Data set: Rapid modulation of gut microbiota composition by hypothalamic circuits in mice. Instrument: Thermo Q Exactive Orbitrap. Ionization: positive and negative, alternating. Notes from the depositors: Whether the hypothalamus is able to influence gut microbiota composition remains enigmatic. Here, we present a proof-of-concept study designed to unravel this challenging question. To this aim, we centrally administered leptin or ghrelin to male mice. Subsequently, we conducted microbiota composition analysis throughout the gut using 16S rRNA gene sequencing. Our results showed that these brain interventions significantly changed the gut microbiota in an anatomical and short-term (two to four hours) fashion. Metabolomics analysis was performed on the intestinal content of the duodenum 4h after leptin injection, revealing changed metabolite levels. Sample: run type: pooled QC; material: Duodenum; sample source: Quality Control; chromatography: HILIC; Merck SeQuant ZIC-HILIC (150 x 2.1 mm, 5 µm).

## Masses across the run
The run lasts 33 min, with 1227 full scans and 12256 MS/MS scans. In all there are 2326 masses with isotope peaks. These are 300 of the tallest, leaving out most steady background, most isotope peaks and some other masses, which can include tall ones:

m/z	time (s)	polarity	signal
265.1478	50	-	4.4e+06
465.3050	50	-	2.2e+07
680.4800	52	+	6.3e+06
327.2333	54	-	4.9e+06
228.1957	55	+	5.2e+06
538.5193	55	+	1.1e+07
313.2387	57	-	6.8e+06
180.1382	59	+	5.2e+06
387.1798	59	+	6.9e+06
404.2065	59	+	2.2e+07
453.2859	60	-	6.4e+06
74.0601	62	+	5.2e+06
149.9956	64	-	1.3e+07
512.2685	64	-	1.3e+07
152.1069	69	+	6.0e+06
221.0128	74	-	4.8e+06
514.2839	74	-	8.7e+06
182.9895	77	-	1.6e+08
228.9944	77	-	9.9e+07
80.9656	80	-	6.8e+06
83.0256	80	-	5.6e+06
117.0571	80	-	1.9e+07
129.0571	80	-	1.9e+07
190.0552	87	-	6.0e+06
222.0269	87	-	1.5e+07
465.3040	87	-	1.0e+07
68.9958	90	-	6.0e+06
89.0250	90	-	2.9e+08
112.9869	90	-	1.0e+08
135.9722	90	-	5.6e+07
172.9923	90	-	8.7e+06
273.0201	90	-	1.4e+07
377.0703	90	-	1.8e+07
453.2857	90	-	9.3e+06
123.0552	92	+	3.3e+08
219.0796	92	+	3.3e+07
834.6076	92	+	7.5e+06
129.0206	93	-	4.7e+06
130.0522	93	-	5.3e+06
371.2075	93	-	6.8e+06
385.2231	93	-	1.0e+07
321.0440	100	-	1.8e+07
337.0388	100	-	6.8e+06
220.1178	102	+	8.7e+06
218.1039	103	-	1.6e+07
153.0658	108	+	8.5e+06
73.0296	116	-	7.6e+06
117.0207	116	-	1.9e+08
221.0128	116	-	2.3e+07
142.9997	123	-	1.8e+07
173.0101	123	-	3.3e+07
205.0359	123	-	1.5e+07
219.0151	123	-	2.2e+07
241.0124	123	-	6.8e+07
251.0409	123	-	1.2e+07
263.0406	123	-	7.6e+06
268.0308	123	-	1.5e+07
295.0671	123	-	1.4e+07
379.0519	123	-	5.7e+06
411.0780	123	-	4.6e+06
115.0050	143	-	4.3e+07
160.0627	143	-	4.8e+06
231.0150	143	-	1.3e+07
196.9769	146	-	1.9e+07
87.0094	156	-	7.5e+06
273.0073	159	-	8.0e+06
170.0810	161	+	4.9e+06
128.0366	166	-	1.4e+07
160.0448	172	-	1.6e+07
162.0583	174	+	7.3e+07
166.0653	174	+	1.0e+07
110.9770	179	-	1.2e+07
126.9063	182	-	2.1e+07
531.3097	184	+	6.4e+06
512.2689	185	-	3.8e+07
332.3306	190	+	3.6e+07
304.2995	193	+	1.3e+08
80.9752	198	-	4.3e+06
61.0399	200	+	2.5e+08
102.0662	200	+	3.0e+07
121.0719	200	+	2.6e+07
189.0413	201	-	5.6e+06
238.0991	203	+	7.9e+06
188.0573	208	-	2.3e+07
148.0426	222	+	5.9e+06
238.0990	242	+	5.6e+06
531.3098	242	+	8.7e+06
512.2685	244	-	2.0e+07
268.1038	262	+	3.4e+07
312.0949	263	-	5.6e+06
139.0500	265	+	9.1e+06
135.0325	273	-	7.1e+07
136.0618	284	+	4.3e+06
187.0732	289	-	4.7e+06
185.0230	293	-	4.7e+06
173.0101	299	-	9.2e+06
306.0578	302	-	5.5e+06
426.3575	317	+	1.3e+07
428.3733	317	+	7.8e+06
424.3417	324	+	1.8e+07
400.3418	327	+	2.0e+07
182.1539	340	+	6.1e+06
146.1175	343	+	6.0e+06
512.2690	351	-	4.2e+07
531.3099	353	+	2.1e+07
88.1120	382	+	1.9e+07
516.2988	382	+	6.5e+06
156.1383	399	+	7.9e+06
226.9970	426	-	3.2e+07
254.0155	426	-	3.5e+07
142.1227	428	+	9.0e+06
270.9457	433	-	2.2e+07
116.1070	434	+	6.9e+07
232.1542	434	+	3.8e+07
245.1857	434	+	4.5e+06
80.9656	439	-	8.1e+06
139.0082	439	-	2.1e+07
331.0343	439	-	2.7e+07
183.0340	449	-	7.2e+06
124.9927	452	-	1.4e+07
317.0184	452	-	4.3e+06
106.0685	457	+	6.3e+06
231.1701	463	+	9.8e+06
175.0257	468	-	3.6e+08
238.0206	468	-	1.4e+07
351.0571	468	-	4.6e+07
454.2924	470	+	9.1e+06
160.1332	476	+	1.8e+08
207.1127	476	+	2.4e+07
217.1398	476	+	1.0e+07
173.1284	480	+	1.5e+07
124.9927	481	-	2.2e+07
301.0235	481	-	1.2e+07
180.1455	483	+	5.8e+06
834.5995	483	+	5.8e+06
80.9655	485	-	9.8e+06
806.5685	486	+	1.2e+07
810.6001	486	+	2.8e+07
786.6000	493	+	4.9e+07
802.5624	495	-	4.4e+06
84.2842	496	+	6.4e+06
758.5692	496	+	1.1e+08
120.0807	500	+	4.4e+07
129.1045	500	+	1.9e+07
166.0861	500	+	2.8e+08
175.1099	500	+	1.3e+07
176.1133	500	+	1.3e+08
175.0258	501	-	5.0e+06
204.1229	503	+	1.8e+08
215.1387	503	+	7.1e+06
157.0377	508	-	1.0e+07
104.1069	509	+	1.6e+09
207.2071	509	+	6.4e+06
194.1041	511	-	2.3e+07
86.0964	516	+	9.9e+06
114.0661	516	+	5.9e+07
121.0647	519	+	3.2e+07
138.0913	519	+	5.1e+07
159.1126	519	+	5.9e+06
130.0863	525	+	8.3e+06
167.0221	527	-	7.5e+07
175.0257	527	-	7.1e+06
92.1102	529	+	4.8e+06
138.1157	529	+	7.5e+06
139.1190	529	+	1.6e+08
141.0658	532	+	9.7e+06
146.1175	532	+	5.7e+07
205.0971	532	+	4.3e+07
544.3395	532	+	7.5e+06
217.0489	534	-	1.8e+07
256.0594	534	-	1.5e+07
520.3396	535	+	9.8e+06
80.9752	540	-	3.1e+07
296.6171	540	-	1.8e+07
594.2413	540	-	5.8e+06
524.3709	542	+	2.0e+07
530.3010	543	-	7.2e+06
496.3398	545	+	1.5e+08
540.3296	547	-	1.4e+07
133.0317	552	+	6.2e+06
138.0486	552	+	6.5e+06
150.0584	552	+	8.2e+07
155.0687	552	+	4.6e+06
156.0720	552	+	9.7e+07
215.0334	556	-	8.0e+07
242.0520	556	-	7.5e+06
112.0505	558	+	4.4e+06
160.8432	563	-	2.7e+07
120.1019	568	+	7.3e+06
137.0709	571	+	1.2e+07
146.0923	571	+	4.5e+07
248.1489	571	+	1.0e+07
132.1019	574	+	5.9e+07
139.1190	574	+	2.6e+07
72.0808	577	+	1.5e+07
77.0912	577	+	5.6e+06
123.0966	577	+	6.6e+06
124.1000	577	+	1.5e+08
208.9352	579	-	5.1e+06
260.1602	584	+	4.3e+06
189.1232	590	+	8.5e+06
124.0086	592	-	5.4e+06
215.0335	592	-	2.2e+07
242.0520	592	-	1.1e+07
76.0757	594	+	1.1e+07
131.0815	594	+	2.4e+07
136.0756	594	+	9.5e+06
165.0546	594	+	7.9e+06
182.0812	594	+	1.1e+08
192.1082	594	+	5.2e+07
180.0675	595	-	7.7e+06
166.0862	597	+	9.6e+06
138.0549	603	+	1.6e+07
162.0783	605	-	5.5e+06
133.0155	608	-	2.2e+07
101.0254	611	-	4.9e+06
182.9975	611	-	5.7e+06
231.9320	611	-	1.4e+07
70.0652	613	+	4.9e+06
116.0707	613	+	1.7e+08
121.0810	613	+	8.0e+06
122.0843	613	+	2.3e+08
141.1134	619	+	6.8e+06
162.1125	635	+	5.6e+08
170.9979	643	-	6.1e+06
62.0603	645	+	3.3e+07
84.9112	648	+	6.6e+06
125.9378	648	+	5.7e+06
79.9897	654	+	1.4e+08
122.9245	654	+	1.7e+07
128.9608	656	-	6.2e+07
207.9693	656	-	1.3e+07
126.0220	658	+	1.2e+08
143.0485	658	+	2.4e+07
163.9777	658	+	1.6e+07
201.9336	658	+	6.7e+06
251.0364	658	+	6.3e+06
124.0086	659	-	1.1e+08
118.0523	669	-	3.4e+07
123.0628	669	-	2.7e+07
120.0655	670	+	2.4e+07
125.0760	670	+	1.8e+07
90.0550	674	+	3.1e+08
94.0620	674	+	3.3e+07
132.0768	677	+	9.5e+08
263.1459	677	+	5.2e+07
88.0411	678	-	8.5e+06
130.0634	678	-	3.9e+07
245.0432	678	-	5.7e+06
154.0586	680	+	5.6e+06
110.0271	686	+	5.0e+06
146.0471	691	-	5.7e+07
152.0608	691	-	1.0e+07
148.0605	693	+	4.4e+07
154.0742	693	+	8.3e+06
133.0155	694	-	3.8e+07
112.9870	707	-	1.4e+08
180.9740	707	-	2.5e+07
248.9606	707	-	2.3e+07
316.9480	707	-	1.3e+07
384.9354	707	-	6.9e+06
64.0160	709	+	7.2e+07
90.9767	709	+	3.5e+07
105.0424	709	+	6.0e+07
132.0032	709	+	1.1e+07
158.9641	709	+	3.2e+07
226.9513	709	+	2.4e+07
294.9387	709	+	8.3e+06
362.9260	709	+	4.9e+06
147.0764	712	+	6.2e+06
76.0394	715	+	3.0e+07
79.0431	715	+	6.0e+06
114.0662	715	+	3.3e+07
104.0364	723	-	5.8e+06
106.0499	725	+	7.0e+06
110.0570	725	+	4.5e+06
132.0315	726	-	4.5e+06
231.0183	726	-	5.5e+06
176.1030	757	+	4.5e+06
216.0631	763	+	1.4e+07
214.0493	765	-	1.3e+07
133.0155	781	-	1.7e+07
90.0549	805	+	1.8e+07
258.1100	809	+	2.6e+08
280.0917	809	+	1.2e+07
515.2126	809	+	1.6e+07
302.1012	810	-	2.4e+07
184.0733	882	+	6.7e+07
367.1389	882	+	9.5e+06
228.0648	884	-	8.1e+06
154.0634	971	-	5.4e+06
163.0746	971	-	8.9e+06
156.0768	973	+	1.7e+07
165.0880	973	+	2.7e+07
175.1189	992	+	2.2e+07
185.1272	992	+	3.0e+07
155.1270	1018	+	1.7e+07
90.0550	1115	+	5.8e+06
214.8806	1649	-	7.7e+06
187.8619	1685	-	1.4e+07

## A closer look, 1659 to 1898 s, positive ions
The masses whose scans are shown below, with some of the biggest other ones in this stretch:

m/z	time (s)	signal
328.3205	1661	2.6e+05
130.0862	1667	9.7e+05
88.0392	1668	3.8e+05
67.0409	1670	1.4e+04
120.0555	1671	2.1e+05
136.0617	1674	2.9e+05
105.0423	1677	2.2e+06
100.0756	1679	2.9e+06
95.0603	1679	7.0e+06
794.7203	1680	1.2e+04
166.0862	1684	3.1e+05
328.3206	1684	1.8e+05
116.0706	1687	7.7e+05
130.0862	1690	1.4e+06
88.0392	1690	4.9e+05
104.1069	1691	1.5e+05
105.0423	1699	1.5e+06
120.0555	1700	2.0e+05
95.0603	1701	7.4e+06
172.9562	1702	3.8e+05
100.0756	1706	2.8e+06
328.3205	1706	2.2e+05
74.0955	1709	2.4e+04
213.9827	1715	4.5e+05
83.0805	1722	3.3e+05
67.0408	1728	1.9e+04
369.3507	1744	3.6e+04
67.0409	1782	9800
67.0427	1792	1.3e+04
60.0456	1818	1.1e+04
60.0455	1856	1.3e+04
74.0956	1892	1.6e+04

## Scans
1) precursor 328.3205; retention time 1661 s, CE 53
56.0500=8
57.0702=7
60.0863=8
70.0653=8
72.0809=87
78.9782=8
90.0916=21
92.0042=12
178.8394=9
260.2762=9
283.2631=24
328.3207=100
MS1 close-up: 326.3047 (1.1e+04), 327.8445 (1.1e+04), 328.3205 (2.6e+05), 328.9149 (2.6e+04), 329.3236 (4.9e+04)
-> Fragment formulas: 283.2631 C18H35O2+, 90.0916 C4H12NO+, 72.0809 C4H10N+, 70.0653 C4H8N+, 57.0702 C4H9+, 56.0500 C3H6N+. C20H42NO2+; most likely C20H41NO2 as [M+H]+. No structure assigned. Confidence 0.96. Class: Fatty Acyls.
Candidates for C20H41NO2 [M+H]+, with the chance of each:
- 2-(dimethylamino)ethyl hexadecanoate, CCCCCCCCCCCCCCCC(=O)OCCN(C)C: 0.16
- 1-(dimethylamino)ethyl hexadecanoate, CCCCCCCCCCCCCCCC(=O)OC(C)N(C)C: 0.09
- other: 0.75

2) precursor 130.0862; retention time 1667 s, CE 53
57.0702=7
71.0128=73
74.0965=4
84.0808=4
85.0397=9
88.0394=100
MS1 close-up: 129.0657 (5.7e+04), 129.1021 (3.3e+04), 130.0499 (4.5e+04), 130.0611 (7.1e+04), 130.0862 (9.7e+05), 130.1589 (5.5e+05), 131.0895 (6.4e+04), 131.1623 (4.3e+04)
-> C6H12NO2+; most likely C6H11NO2 as [M+H]+. No structure assigned. Confidence 0.95.
Candidates for C6H11NO2 [M+H]+, with the chance of each:
- CC(C)NC(=O)C=CO (in silico): 0.09
- 3-propoxyprop-2-enamide, CCCOC=CC(N)=O: 0.03
- 3-hydroxy-N-propylprop-2-enamide, CCCNC(=O)C=CO: 0.03
- other: 0.85

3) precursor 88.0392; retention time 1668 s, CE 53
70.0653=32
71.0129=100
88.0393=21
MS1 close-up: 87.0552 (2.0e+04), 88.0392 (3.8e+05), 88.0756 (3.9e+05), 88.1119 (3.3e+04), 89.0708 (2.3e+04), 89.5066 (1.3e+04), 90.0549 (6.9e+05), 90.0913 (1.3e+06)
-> The ion is C3H6NO2+. Confidence 1.00.

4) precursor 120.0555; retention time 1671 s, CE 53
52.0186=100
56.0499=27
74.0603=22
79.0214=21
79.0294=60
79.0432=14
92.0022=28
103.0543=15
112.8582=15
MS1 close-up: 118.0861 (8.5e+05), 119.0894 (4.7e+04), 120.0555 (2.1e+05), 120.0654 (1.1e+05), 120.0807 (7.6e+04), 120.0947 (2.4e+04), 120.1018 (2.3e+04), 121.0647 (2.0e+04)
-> Peaks explained: 79.0294 C4H3N2+, 52.0186 C3H2N+. The ion is C6H6N3+. Confidence 1.00.

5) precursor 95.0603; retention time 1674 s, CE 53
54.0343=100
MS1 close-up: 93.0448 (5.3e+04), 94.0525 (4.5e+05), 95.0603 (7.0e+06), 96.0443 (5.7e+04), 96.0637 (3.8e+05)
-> The ion is C5H7N2+. Confidence 1.00.

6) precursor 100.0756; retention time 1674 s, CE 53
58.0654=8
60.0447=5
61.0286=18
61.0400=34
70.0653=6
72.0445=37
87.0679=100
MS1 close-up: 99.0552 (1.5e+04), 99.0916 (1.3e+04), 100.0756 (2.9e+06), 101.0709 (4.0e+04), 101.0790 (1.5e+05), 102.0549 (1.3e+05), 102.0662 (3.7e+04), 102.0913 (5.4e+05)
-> The ion is C5H10NO+. Confidence 0.90.

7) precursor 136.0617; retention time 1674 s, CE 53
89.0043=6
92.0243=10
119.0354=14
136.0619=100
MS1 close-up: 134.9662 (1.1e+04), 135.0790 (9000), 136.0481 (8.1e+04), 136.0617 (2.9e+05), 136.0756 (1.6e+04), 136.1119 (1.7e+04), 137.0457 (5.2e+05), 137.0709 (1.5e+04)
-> Fragment formulas: 119.0354 C5H3N4+, 92.0243 C4H2N3+. The ion is C5H6N5+. Confidence 1.00.

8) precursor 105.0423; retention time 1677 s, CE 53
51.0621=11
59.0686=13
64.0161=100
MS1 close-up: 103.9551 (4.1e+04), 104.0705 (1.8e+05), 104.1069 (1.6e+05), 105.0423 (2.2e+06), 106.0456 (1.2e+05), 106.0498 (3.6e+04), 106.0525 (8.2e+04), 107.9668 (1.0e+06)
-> The ion is C4H6N2Na+. Another ion of the same compound would help confirm this. Confidence 0.98.

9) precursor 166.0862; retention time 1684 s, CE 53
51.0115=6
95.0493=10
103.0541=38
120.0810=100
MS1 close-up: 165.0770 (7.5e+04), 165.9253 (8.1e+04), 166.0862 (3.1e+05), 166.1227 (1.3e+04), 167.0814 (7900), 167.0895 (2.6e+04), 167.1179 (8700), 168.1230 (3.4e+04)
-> Fragments: 120.0810 C8H10N+, 103.0541 C8H7+. [M+H]+ of C9H11NO2: Phenylalanine, NC(Cc1ccccc1)C(=O)O. Confidence 0.94.
Candidates for C9H11NO2 [M+H]+, with the chance of each:
- Phenylalanine, NC(Cc1ccccc1)C(=O)O: 0.94
- other: 0.06

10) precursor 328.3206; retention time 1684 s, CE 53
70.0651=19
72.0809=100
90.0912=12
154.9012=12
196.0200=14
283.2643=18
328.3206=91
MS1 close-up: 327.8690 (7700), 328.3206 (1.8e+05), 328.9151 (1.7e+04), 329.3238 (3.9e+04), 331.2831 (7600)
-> C20H42NO2+; most likely C20H41NO2 as [M+H]+. No structure assigned. Confidence 0.96. Class: Fatty Acyls.
Candidates for C20H41NO2 [M+H]+, with the chance of each:
- 2-(dimethylamino)ethyl hexadecanoate, CCCCCCCCCCCCCCCC(=O)OCCN(C)C: 0.16
- 1-(dimethylamino)ethyl hexadecanoate, CCCCCCCCCCCCCCCC(=O)OC(C)N(C)C: 0.09
- other: 0.75

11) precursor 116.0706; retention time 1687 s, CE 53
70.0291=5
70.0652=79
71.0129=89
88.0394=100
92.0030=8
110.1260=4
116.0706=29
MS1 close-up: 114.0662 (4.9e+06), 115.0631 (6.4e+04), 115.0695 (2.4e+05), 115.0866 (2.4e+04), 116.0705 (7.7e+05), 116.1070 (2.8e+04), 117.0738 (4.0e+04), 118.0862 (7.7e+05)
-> Assigned ions: 88.0394 C3H6NO2+, 71.0129 C3H3O2+, 70.0652 C4H8N+. C5H10NO2+; most likely C5H9NO2 as [M+H]+. No structure assigned. Confidence 0.97.

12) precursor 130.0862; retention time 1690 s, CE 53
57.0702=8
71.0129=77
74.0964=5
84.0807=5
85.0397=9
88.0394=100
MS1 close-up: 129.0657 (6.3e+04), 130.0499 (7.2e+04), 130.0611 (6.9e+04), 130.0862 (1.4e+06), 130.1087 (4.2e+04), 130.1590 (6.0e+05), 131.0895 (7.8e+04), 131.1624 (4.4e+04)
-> C6H12NO2+; most likely C6H11NO2 as [M+H]+. No structure assigned. Confidence 0.95.
Candidates for C6H11NO2 [M+H]+, with the chance of each:
- CC(C)NC(=O)C=CO (in silico): 0.09
- 3-propoxyprop-2-enamide, CCCOC=CC(N)=O: 0.03
- 3-hydroxy-N-propylprop-2-enamide, CCCNC(=O)C=CO: 0.03
- other: 0.85

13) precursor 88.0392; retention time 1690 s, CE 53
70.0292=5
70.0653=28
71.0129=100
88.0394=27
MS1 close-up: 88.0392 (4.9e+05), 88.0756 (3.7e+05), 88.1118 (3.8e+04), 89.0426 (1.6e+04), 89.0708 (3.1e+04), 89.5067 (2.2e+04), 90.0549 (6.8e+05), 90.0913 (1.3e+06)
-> Fragment formulas: 71.0129 C3H3O2+, 70.0292 C3H4NO+. The ion is C3H6NO2+. Confidence 1.00.

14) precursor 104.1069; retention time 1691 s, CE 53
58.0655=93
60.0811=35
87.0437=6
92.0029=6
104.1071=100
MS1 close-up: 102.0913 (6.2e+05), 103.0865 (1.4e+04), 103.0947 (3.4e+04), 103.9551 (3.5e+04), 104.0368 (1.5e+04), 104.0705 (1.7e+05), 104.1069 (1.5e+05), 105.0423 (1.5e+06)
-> Fragments: 60.0811 C3H10N+, 58.0655 C3H8N+. The ion is C5H14NO+. Confidence 1.00.

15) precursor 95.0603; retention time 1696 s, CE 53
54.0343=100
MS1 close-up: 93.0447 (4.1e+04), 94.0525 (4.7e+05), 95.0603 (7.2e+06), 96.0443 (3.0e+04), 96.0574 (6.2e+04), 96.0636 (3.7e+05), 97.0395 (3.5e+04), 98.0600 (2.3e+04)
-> The ion is C5H7N2+. May be an in-source fragment. Confidence 1.00.

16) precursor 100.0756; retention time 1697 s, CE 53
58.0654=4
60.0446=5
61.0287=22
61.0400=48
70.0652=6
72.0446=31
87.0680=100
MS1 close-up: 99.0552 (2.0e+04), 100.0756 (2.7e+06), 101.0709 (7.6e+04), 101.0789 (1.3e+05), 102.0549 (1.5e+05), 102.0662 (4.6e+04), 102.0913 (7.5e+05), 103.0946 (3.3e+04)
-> The ion is C5H10NO+. Confidence 0.90.

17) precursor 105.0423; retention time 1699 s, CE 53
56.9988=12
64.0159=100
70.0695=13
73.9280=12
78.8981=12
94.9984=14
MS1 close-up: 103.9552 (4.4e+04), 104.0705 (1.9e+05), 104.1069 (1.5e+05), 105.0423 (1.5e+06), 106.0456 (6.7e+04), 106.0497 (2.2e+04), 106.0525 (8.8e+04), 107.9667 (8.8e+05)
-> The ion is C4H6N2Na+. Another ion of the same compound would help confirm this. Confidence 0.98.

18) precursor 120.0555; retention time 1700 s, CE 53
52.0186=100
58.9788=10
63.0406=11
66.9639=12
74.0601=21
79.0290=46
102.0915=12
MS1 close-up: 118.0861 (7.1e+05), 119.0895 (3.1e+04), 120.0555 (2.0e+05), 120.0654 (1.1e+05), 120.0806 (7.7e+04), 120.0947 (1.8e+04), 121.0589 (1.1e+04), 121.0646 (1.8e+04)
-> Fragments: 79.0290 C4H3N2+, 52.0186 C3H2N+. The ion is C6H6N3+. Confidence 1.00.

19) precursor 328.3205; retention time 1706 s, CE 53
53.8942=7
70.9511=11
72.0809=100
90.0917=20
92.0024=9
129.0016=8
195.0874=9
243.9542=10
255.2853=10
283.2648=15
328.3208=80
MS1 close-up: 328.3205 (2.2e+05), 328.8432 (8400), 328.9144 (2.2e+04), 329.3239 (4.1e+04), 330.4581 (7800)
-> C20H42NO2+; most likely C20H41NO2 as [M+H]+. No structure assigned. Confidence 0.91. Class: Fatty Acyls. A better scan would help confirm this.
Candidates for C20H41NO2 [M+H]+, with the chance of each:
- 2-(dimethylamino)ethyl hexadecanoate, CCCCCCCCCCCCCCCC(=O)OCCN(C)C: 0.15
- 1-(dimethylamino)ethyl hexadecanoate, CCCCCCCCCCCCCCCC(=O)OC(C)N(C)C: 0.08
- other: 0.77

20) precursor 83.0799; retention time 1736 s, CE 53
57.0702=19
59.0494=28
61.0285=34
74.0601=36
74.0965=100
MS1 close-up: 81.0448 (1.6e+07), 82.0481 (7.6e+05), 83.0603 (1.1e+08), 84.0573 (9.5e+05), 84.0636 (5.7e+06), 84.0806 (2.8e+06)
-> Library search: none. No formula scored well. The spectrum may be mixed.

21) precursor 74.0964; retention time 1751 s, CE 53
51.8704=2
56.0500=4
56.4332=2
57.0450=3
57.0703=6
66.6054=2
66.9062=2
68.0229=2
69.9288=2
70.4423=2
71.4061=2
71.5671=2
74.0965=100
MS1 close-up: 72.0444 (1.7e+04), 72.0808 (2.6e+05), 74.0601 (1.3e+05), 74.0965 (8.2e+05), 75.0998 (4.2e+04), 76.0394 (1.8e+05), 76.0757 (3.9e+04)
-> The ion is C4H12N+.

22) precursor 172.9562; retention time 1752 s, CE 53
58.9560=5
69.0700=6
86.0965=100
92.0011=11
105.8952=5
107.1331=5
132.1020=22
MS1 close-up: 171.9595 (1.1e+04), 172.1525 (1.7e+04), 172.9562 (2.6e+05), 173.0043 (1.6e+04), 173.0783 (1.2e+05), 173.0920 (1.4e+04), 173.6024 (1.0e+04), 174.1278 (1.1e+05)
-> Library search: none. No formula scored well.

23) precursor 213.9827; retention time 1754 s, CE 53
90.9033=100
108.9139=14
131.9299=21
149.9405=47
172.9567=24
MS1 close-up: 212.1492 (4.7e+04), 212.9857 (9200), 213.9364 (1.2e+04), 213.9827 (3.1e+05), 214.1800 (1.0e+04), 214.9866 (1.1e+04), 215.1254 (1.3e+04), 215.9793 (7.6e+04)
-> Reads as inorganic or metal-containing ion. Confidence 0.80.

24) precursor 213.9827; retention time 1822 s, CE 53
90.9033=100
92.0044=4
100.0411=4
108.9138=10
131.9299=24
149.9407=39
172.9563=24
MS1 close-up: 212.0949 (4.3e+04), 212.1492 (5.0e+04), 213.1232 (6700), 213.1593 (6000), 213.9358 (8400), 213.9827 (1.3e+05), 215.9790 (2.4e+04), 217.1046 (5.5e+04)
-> Reads as inorganic or metal-containing ion. Confidence 0.80.

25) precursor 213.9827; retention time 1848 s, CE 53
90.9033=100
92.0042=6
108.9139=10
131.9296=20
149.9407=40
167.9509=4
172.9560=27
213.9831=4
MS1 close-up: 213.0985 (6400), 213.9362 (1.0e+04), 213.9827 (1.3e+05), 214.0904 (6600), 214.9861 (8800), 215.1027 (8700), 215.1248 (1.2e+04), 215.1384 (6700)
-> Reads as inorganic or metal-containing ion. Confidence 0.80.

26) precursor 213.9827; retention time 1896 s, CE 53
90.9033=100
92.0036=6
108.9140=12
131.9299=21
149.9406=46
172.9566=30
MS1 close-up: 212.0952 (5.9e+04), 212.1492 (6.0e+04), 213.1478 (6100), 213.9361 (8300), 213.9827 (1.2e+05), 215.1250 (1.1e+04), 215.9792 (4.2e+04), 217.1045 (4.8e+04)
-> Reads as inorganic or metal-containing ion. Confidence 0.80.

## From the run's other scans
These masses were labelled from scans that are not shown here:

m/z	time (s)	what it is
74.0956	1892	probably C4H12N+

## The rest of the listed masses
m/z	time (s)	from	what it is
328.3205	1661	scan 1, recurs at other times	probably C20H41NO2 [M+H]+ (perhaps background, or a peak's tail)
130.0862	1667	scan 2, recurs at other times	probably C6H11NO2 [M+H]+ (perhaps background, or a peak's tail)
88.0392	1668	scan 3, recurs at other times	C3H6NO2+ (perhaps background, or a peak's tail)
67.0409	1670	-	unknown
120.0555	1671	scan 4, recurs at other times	C6H6N3+ (perhaps background, or a peak's tail)
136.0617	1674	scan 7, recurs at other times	C5H6N5+ (perhaps background, or a peak's tail)
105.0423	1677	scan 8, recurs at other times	probably C4H6N2Na+ (perhaps background, or a peak's tail)
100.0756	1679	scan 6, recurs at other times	C5H10NO+ (perhaps background, or a peak's tail)
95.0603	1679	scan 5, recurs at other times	C5H7N2+ (perhaps background, or a peak's tail)
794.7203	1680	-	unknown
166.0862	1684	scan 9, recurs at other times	Phenylalanine, C9H11NO2 [M+H]+ (perhaps background, or a peak's tail)
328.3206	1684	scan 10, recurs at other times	probably C20H41NO2 [M+H]+ (perhaps background, or a peak's tail)
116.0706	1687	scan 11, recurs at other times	probably C5H9NO2 [M+H]+ (perhaps background, or a peak's tail)
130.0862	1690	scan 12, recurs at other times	probably C6H11NO2 [M+H]+ (perhaps background, or a peak's tail)
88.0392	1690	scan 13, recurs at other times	C3H6NO2+ (perhaps background, or a peak's tail)
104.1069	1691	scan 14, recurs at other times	C5H14NO+ (perhaps background, or a peak's tail)
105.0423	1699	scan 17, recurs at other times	probably C4H6N2Na+ (perhaps background, or a peak's tail)
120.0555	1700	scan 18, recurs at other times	C6H6N3+ (perhaps background, or a peak's tail)
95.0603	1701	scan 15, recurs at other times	C5H7N2+ (perhaps background, or a peak's tail)
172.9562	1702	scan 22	unknown
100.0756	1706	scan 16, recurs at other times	C5H10NO+ (perhaps background, or a peak's tail)
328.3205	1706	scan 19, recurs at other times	probably C20H41NO2 [M+H]+ (perhaps background, or a peak's tail)
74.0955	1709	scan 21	probably C4H12N+
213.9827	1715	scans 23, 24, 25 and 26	probably an inorganic or metal-containing ion
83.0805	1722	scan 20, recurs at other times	unknown (perhaps background, or a peak's tail)
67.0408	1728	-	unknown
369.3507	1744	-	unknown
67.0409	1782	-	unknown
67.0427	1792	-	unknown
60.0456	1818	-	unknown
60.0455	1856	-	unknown